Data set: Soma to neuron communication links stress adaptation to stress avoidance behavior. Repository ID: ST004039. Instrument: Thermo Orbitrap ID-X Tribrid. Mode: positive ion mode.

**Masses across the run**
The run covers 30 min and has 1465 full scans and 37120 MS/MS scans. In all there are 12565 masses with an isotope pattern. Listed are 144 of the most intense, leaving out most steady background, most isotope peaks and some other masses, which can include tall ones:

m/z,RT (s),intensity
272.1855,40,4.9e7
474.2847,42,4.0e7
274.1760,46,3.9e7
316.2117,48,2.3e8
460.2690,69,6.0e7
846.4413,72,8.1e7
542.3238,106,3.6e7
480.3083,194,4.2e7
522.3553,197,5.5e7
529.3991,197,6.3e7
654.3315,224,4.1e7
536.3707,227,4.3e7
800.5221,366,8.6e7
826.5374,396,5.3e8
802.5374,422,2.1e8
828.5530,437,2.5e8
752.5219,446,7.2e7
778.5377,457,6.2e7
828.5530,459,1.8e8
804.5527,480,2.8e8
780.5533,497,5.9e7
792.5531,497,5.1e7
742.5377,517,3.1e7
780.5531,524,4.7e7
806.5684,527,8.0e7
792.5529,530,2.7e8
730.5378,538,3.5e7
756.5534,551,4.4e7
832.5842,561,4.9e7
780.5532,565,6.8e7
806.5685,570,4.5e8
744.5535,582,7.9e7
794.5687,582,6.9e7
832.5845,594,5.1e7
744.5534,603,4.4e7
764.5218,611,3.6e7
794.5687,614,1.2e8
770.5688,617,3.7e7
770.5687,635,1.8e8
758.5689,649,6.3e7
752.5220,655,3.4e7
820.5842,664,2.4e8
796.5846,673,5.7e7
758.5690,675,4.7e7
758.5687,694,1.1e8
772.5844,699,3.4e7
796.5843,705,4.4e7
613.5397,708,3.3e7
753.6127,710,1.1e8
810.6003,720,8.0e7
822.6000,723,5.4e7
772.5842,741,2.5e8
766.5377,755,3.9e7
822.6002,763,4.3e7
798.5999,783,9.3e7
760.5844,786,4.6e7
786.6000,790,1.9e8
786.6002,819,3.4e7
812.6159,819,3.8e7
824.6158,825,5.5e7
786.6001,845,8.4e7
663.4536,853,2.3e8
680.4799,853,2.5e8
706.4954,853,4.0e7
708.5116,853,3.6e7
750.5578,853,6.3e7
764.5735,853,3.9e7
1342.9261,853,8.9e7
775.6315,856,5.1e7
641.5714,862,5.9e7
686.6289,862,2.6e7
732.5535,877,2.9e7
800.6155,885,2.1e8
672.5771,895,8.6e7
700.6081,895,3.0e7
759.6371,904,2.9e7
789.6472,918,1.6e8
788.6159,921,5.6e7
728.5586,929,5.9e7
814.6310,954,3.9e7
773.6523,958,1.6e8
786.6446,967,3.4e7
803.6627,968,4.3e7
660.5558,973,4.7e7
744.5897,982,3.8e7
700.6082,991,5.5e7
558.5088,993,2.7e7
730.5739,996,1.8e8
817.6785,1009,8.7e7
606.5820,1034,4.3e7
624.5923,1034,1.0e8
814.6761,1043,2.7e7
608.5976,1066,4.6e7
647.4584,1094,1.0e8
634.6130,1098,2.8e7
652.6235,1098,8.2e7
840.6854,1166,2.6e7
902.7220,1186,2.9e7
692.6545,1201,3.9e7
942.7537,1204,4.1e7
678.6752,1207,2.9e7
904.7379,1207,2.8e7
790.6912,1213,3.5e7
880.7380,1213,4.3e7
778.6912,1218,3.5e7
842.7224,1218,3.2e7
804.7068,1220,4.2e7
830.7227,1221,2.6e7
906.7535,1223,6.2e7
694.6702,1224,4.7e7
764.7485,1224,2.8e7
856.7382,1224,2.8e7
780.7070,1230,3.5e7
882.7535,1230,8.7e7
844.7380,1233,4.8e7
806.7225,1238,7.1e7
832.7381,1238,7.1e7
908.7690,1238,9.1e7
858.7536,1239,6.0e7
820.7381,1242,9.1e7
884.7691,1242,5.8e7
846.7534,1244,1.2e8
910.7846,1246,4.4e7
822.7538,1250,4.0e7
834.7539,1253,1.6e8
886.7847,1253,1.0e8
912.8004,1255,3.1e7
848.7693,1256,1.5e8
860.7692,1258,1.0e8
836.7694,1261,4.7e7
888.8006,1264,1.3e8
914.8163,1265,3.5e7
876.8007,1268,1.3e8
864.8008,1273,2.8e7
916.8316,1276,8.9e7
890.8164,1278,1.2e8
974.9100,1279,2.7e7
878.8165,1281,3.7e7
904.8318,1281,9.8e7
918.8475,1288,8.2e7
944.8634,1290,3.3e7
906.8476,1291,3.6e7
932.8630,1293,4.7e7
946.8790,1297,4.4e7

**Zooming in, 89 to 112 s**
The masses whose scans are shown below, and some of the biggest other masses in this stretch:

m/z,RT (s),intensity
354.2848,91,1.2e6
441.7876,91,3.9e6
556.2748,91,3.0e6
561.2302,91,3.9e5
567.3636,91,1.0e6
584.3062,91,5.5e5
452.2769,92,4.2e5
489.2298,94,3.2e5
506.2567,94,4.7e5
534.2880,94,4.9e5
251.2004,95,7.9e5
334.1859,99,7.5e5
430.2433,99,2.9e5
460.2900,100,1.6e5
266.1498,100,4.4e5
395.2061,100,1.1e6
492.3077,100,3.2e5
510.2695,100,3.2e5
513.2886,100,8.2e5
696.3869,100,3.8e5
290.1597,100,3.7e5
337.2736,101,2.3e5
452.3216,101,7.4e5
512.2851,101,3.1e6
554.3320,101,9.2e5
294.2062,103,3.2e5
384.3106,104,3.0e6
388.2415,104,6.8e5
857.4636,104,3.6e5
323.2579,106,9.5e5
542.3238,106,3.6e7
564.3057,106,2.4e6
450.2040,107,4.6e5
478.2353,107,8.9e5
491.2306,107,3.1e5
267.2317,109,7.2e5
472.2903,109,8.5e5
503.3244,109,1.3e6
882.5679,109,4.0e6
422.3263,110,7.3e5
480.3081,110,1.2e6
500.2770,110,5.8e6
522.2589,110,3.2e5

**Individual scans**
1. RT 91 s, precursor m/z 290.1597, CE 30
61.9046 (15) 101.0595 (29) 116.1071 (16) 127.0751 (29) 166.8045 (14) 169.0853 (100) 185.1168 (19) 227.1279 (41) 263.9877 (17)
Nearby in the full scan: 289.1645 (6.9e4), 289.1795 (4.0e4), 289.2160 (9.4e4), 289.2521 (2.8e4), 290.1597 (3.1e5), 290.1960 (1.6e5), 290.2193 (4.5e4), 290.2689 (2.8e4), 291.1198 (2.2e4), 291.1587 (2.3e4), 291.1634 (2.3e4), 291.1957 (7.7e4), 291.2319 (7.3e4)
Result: Ion C13H24NO6+, likely [M+NH4]+ of C13H20O6; structure open.
Peak assignments:
101.0595 C5H9O2+
127.0751 C7H11O2+
169.0853 C9H13O3+
185.1168 C10H17O3+
227.1279 C12H19O4+ (loss of CH5NO2)

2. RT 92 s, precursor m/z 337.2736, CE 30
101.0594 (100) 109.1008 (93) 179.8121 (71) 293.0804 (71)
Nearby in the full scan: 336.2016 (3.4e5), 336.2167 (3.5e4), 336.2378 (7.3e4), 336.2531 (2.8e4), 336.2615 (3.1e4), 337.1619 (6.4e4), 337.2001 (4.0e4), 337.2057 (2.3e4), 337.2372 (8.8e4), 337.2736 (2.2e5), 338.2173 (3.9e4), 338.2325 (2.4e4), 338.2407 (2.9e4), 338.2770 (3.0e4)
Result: Best ion formula, uncertain: C21H37O3+.
Peak assignments:
101.0594 C5H9O2+
109.1008 C8H13+

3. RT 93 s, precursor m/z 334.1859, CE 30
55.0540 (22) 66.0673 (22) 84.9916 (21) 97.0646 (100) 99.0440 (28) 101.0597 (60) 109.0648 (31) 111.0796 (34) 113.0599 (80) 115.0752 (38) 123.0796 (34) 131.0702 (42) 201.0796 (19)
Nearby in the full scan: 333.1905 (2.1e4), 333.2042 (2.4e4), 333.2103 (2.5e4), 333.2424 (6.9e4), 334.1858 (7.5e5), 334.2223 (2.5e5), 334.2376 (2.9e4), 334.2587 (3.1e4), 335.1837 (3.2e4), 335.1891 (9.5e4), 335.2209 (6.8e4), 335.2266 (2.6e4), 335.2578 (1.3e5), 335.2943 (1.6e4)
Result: Ion C15H28NO7+, likely [M+NH4]+ of C15H24O7; structure open.
Peak assignments:
55.0540 C4H7+
84.9916 C3HO3+
97.0646 C6H9O+
99.0440 C5H7O2+
101.0597 C5H9O2+
109.0648 C7H9O+
111.0796 C7H11O+
113.0599 C6H9O2+
115.0752 C6H11O2+
123.0796 C8H11O+
131.0702 C6H11O3+

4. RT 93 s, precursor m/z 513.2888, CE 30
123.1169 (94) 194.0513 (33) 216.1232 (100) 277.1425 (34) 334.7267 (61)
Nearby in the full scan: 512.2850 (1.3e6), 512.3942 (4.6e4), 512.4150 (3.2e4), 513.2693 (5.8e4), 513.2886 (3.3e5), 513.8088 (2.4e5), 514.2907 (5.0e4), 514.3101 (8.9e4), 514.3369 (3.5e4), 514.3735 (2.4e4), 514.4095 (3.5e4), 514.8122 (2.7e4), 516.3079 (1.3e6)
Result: Best ion formula, uncertain: C26H42NO9+. The selected precursor is its M+1 isotope peak.

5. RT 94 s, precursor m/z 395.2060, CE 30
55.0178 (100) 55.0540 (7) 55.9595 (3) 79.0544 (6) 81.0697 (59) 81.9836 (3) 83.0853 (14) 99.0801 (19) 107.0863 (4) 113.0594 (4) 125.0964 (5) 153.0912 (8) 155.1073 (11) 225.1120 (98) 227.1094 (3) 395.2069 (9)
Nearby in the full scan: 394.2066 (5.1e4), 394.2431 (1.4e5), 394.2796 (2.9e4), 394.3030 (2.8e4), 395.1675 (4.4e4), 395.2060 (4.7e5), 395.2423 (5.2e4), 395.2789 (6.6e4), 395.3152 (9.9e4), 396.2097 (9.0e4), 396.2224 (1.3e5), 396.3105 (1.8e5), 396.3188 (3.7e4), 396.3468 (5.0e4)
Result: Best ion formula, uncertain: C21H31O7+.
Peak assignments:
55.0178 C3H3O+
55.0540 C4H7+
79.0544 C6H7+
81.0697 C6H9+
83.0853 C6H11+
99.0801 C6H11O+
125.0964 C8H13O+
153.0912 C9H13O2+
225.1120 C12H17O4+
395.2069 C21H31O7+ (precursor)

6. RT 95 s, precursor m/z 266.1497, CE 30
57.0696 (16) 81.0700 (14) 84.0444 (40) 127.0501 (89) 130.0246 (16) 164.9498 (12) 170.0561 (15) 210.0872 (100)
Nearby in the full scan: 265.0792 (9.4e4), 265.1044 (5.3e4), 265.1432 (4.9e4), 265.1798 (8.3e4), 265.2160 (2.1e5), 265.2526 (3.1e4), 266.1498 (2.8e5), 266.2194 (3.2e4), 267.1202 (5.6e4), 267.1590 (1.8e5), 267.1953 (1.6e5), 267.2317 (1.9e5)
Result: Ion C13H20N3O3+, likely [M+H]+ of C13H19N3O3; structure open.
Candidates for C13H19N3O3 [M+H]+, with the chance of each:
C=CCn1c(=O)n(CC=C)c(=O)n(C(C)(C)C)c1=O (in silico) 0.10
1-butyl-3,5-bis(prop-2-enyl)-1,3,5-triazinane-2,4,6-trione, C=CCn1c(=O)n(CC=C)c(=O)n(CCCC)c1=O 0.04
other 0.86
Peak assignments:
57.0696 C4H9+
81.0700 C6H9+
84.0444 C4H6NO+
127.0501 C5H7N2O2+
130.0246 C3H4N3O3+
170.0561 C6H8N3O3+ (loss of C7H12)
210.0872 C9H12N3O3+ (loss of C4H8)

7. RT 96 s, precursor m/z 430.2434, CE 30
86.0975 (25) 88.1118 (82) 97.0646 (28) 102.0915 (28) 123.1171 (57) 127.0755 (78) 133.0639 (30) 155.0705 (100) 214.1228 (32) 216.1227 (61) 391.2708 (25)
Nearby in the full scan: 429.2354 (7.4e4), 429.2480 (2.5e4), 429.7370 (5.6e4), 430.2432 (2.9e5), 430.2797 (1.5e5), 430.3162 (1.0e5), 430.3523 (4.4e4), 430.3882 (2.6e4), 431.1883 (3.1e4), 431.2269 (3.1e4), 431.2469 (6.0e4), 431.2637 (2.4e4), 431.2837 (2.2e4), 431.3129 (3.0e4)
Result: Best ion formula, uncertain: C21H36NO8+. The spectrum may be mixed.
Peak assignments:
97.0646 C6H9O+
123.1171 C9H15+
127.0755 C7H11O2+
133.0639 C9H9O+
155.0705 C8H11O3+
214.1228 C14H16NO+
216.1227 C10H18NO4+

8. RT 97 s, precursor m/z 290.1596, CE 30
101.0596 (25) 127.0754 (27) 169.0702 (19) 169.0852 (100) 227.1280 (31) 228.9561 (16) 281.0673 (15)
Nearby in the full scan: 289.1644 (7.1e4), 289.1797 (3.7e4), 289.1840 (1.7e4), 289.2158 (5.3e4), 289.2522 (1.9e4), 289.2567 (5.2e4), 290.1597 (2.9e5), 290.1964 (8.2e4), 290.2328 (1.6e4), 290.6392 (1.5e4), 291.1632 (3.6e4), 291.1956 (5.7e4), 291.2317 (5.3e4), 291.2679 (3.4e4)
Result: Composition C13H24NO6+; not identified further.
Peak assignments:
101.0596 C5H9O2+
127.0754 C7H11O2+
169.0702 C5H13O6+
169.0852 C9H13O3+
227.1280 C12H19O4+ (loss of CH5NO2)

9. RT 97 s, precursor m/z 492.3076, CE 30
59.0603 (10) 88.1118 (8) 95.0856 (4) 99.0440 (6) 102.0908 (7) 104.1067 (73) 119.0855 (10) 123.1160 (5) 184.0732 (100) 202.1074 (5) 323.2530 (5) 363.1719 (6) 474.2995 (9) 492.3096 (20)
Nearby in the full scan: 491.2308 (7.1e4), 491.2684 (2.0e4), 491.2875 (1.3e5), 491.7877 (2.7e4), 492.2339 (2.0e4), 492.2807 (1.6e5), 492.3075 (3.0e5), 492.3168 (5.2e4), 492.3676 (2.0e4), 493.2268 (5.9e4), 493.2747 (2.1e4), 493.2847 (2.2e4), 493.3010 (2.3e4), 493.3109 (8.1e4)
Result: Tentatively the lipid LPC 16:2 (C24H46NO7P, [M+H]+). The spectrum may be mixed.
Peak assignments:
88.1118 C5H14N+
95.0856 C7H11+
99.0440 C5H7O2+
102.0908 C5H12NO+
104.1067 C5H14NO+
119.0855 C9H11+
123.1160 C9H15+
184.0732 C5H15NO4P+
202.1074 C9H16NO4+
492.3096 C24H47NO7P+ (precursor)

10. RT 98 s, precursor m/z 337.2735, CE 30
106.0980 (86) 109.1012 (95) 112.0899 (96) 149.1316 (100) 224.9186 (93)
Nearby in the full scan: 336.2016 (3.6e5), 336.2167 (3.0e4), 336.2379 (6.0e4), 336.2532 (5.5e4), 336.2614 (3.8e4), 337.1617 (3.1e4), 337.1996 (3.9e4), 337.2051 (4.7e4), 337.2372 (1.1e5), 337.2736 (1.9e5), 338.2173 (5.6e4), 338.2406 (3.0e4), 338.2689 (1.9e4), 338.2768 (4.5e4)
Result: Tentatively Pregnanetriol, CC(O)C1(O)CCC2C3CCC4CC(O)CCC4(C)C3CCC21C (C21H36O3, [M+H]+). The spectrum may be mixed.

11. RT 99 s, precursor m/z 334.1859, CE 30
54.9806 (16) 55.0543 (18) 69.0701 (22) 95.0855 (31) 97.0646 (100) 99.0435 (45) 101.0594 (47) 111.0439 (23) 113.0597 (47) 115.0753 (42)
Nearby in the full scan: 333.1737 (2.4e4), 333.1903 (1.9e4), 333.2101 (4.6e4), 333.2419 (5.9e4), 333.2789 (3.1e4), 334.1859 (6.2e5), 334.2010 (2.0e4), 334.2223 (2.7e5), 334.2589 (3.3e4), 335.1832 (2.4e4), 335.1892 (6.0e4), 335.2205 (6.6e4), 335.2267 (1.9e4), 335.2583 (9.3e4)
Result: Best ion formula, uncertain: C15H28NO7+.
Peak assignments:
55.0543 C4H7+
69.0701 C5H9+
95.0855 C7H11+
97.0646 C6H9O+
99.0435 C5H7O2+
101.0594 C5H9O2+
111.0439 C6H7O2+
113.0597 C6H9O2+
115.0753 C6H11O2+

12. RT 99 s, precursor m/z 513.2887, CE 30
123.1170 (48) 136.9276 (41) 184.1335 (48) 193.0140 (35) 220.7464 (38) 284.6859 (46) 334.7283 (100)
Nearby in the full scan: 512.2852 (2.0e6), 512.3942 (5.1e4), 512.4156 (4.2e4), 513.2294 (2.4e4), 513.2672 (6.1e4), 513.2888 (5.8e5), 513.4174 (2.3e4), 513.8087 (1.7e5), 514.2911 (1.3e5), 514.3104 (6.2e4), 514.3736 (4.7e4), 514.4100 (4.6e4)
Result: Best ion formula, uncertain: C26H42NO9+. The selected precursor is its M+1 isotope peak.

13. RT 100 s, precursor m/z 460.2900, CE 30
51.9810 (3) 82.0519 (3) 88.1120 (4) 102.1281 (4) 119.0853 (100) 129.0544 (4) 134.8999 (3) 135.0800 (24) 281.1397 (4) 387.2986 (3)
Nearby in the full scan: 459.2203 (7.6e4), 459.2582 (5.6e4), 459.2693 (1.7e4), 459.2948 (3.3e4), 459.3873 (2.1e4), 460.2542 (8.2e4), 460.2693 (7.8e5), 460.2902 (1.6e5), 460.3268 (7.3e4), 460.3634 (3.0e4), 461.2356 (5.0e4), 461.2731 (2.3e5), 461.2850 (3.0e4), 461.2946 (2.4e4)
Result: Candidate ion formulas, none certain: C23H42NO8+ 0.69. Top candidate: [M+NH4]+ of C23H38O8. If C23H42NO8+: fragment formulas: 135.0800 C9H11O+, 129.0544 C6H9O3+, 119.0853 C9H11+. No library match. The spectrum may be mixed.

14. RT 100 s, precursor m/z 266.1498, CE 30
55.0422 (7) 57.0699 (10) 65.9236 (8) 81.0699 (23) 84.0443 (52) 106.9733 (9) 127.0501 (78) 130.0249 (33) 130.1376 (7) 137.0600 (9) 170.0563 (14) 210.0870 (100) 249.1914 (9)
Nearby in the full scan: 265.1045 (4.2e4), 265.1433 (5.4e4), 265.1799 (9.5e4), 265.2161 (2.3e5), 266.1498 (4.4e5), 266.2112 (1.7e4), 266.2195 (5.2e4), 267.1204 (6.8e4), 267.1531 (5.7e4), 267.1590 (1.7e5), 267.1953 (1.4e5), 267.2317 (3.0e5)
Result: Ion C13H20N3O3+, likely [M+H]+ of C13H19N3O3; structure open.
Candidates for C13H19N3O3 [M+H]+, with the chance of each:
C=CCn1c(=O)n(CC=C)c(=O)n(C(C)(C)C)c1=O (in silico) 0.10
1-butyl-3,5-bis(prop-2-enyl)-1,3,5-triazinane-2,4,6-trione, C=CCn1c(=O)n(CC=C)c(=O)n(CCCC)c1=O 0.04
other 0.86
Peak assignments:
57.0699 C4H9+
81.0699 C6H9+
84.0443 C4H6NO+
127.0501 C5H7N2O2+
130.0249 C3H4N3O3+
137.0600 C8H9O2+
170.0563 C6H8N3O3+ (loss of C7H12)
210.0870 C9H12N3O3+ (loss of C4H8)

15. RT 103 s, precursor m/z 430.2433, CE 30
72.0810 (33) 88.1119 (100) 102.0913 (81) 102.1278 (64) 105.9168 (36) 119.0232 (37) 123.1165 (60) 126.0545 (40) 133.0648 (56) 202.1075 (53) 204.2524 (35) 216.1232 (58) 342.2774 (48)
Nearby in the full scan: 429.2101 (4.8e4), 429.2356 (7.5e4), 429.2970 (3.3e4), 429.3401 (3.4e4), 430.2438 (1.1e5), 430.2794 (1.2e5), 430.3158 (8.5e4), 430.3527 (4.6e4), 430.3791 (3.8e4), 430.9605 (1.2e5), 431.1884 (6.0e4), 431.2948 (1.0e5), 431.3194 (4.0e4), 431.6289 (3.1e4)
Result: Best ion formula, uncertain: C21H36NO8+. Class: Carboxylic acids and derivatives. This scan alone may not settle the call. The spectrum may be mixed.
Peak assignments:
123.1165 C9H15+
133.0648 C9H9O+
202.1075 C9H16NO4+
216.1232 C10H18NO4+

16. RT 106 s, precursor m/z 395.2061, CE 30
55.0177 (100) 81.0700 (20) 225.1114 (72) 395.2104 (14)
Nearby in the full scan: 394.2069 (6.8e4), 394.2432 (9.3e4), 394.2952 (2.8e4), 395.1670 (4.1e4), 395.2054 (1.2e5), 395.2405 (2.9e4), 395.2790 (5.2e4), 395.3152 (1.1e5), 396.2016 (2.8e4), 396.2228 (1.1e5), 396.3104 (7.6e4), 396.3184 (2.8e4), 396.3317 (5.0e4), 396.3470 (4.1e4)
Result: Best ion formula, uncertain: C21H31O7+. The spectrum may be mixed.
Peak assignments:
55.0177 C3H3O+
81.0700 C6H9+
225.1114 C12H17O4+

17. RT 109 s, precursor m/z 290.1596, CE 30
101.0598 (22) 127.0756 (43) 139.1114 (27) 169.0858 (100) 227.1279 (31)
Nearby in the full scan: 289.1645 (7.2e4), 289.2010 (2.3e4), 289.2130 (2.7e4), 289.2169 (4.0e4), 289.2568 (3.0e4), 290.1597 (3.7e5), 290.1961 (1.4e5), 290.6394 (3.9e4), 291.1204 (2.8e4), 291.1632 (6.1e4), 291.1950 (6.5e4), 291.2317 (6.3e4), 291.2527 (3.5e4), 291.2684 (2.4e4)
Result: Composition C13H24NO6+; not identified further.
Peak assignments:
101.0598 C5H9O2+
127.0756 C7H11O2+
139.1114 C9H15O+
169.0858 C9H13O3+
227.1279 C12H19O4+ (loss of CH5NO2)

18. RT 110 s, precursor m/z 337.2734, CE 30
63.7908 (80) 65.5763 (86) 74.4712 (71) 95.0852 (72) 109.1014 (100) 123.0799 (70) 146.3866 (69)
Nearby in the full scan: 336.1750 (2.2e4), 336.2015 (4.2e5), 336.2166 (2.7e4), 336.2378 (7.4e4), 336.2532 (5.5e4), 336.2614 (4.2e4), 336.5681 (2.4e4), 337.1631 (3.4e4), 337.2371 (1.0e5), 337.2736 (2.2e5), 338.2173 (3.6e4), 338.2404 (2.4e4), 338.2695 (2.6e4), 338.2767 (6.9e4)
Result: Composition C21H37O3+; not identified further. Much of the strong signal is not assigned to this ion.

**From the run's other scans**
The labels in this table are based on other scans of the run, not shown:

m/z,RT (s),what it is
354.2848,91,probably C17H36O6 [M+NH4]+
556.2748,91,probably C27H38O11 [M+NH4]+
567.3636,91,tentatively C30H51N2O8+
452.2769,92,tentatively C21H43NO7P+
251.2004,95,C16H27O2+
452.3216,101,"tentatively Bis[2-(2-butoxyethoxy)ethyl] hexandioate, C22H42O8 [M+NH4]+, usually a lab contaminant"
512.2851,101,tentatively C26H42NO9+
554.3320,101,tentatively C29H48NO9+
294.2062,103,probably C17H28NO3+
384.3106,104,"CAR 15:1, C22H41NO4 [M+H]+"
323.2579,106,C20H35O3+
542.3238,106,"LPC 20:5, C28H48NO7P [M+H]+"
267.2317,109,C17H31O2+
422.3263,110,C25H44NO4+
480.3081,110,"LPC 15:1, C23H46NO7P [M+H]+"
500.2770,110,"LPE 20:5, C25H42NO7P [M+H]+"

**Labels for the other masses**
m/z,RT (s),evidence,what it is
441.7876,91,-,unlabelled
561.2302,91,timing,probably [M+Na]+ of the molecule that gives 556.2748 (C27H38O11)
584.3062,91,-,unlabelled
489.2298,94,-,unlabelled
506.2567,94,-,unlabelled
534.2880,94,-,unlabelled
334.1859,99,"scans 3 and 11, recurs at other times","probably C15H24O7 [M+NH4]+ (perhaps background, or a peak's tail)"
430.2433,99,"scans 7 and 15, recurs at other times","tentatively C21H36NO8+ (the spectrum may be mixed) (perhaps background, or a peak's tail)"
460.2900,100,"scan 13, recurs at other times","unlabelled (perhaps background, or a peak's tail)"
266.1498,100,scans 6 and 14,probably C13H19N3O3 [M+H]+
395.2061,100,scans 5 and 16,tentatively C21H31O7+
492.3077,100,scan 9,"tentatively LPC 16:2, C24H46NO7P [M+H]+ (the spectrum may be mixed)"
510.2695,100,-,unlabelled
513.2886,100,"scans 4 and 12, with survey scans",probably an isotope peak of 512.2851
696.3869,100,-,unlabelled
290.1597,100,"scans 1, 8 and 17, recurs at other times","probably C13H20O6 [M+NH4]+ (perhaps background, or a peak's tail)"
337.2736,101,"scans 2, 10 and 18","tentatively Pregnanetriol, C21H36O3 [M+H]+ (the spectrum may be mixed)"
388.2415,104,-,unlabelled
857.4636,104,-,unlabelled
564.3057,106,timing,probably [M+Na]+ of the molecule that gives 542.3238 (LPC 20:5)
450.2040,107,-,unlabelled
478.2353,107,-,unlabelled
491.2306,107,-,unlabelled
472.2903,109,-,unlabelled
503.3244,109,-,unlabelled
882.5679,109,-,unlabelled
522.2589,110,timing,probably [M+Na]+ of the molecule that gives 500.2770 (LPE 20:5)

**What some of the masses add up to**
- At 91 s, 2 masses probably come from one molecule, C27H38O11: 556.2748 [M+NH4]+ and 561.2302 [M+Na]+.
- At 106 s, 2 masses probably come from one molecule, LPC 20:5 (C28H48NO7P): 542.3238 [M+H]+ and 564.3057 [M+Na]+.
- At 110 s, 2 masses probably come from one molecule, LPE 20:5 (C25H42NO7P): 500.2770 [M+H]+ and 522.2589 [M+Na]+.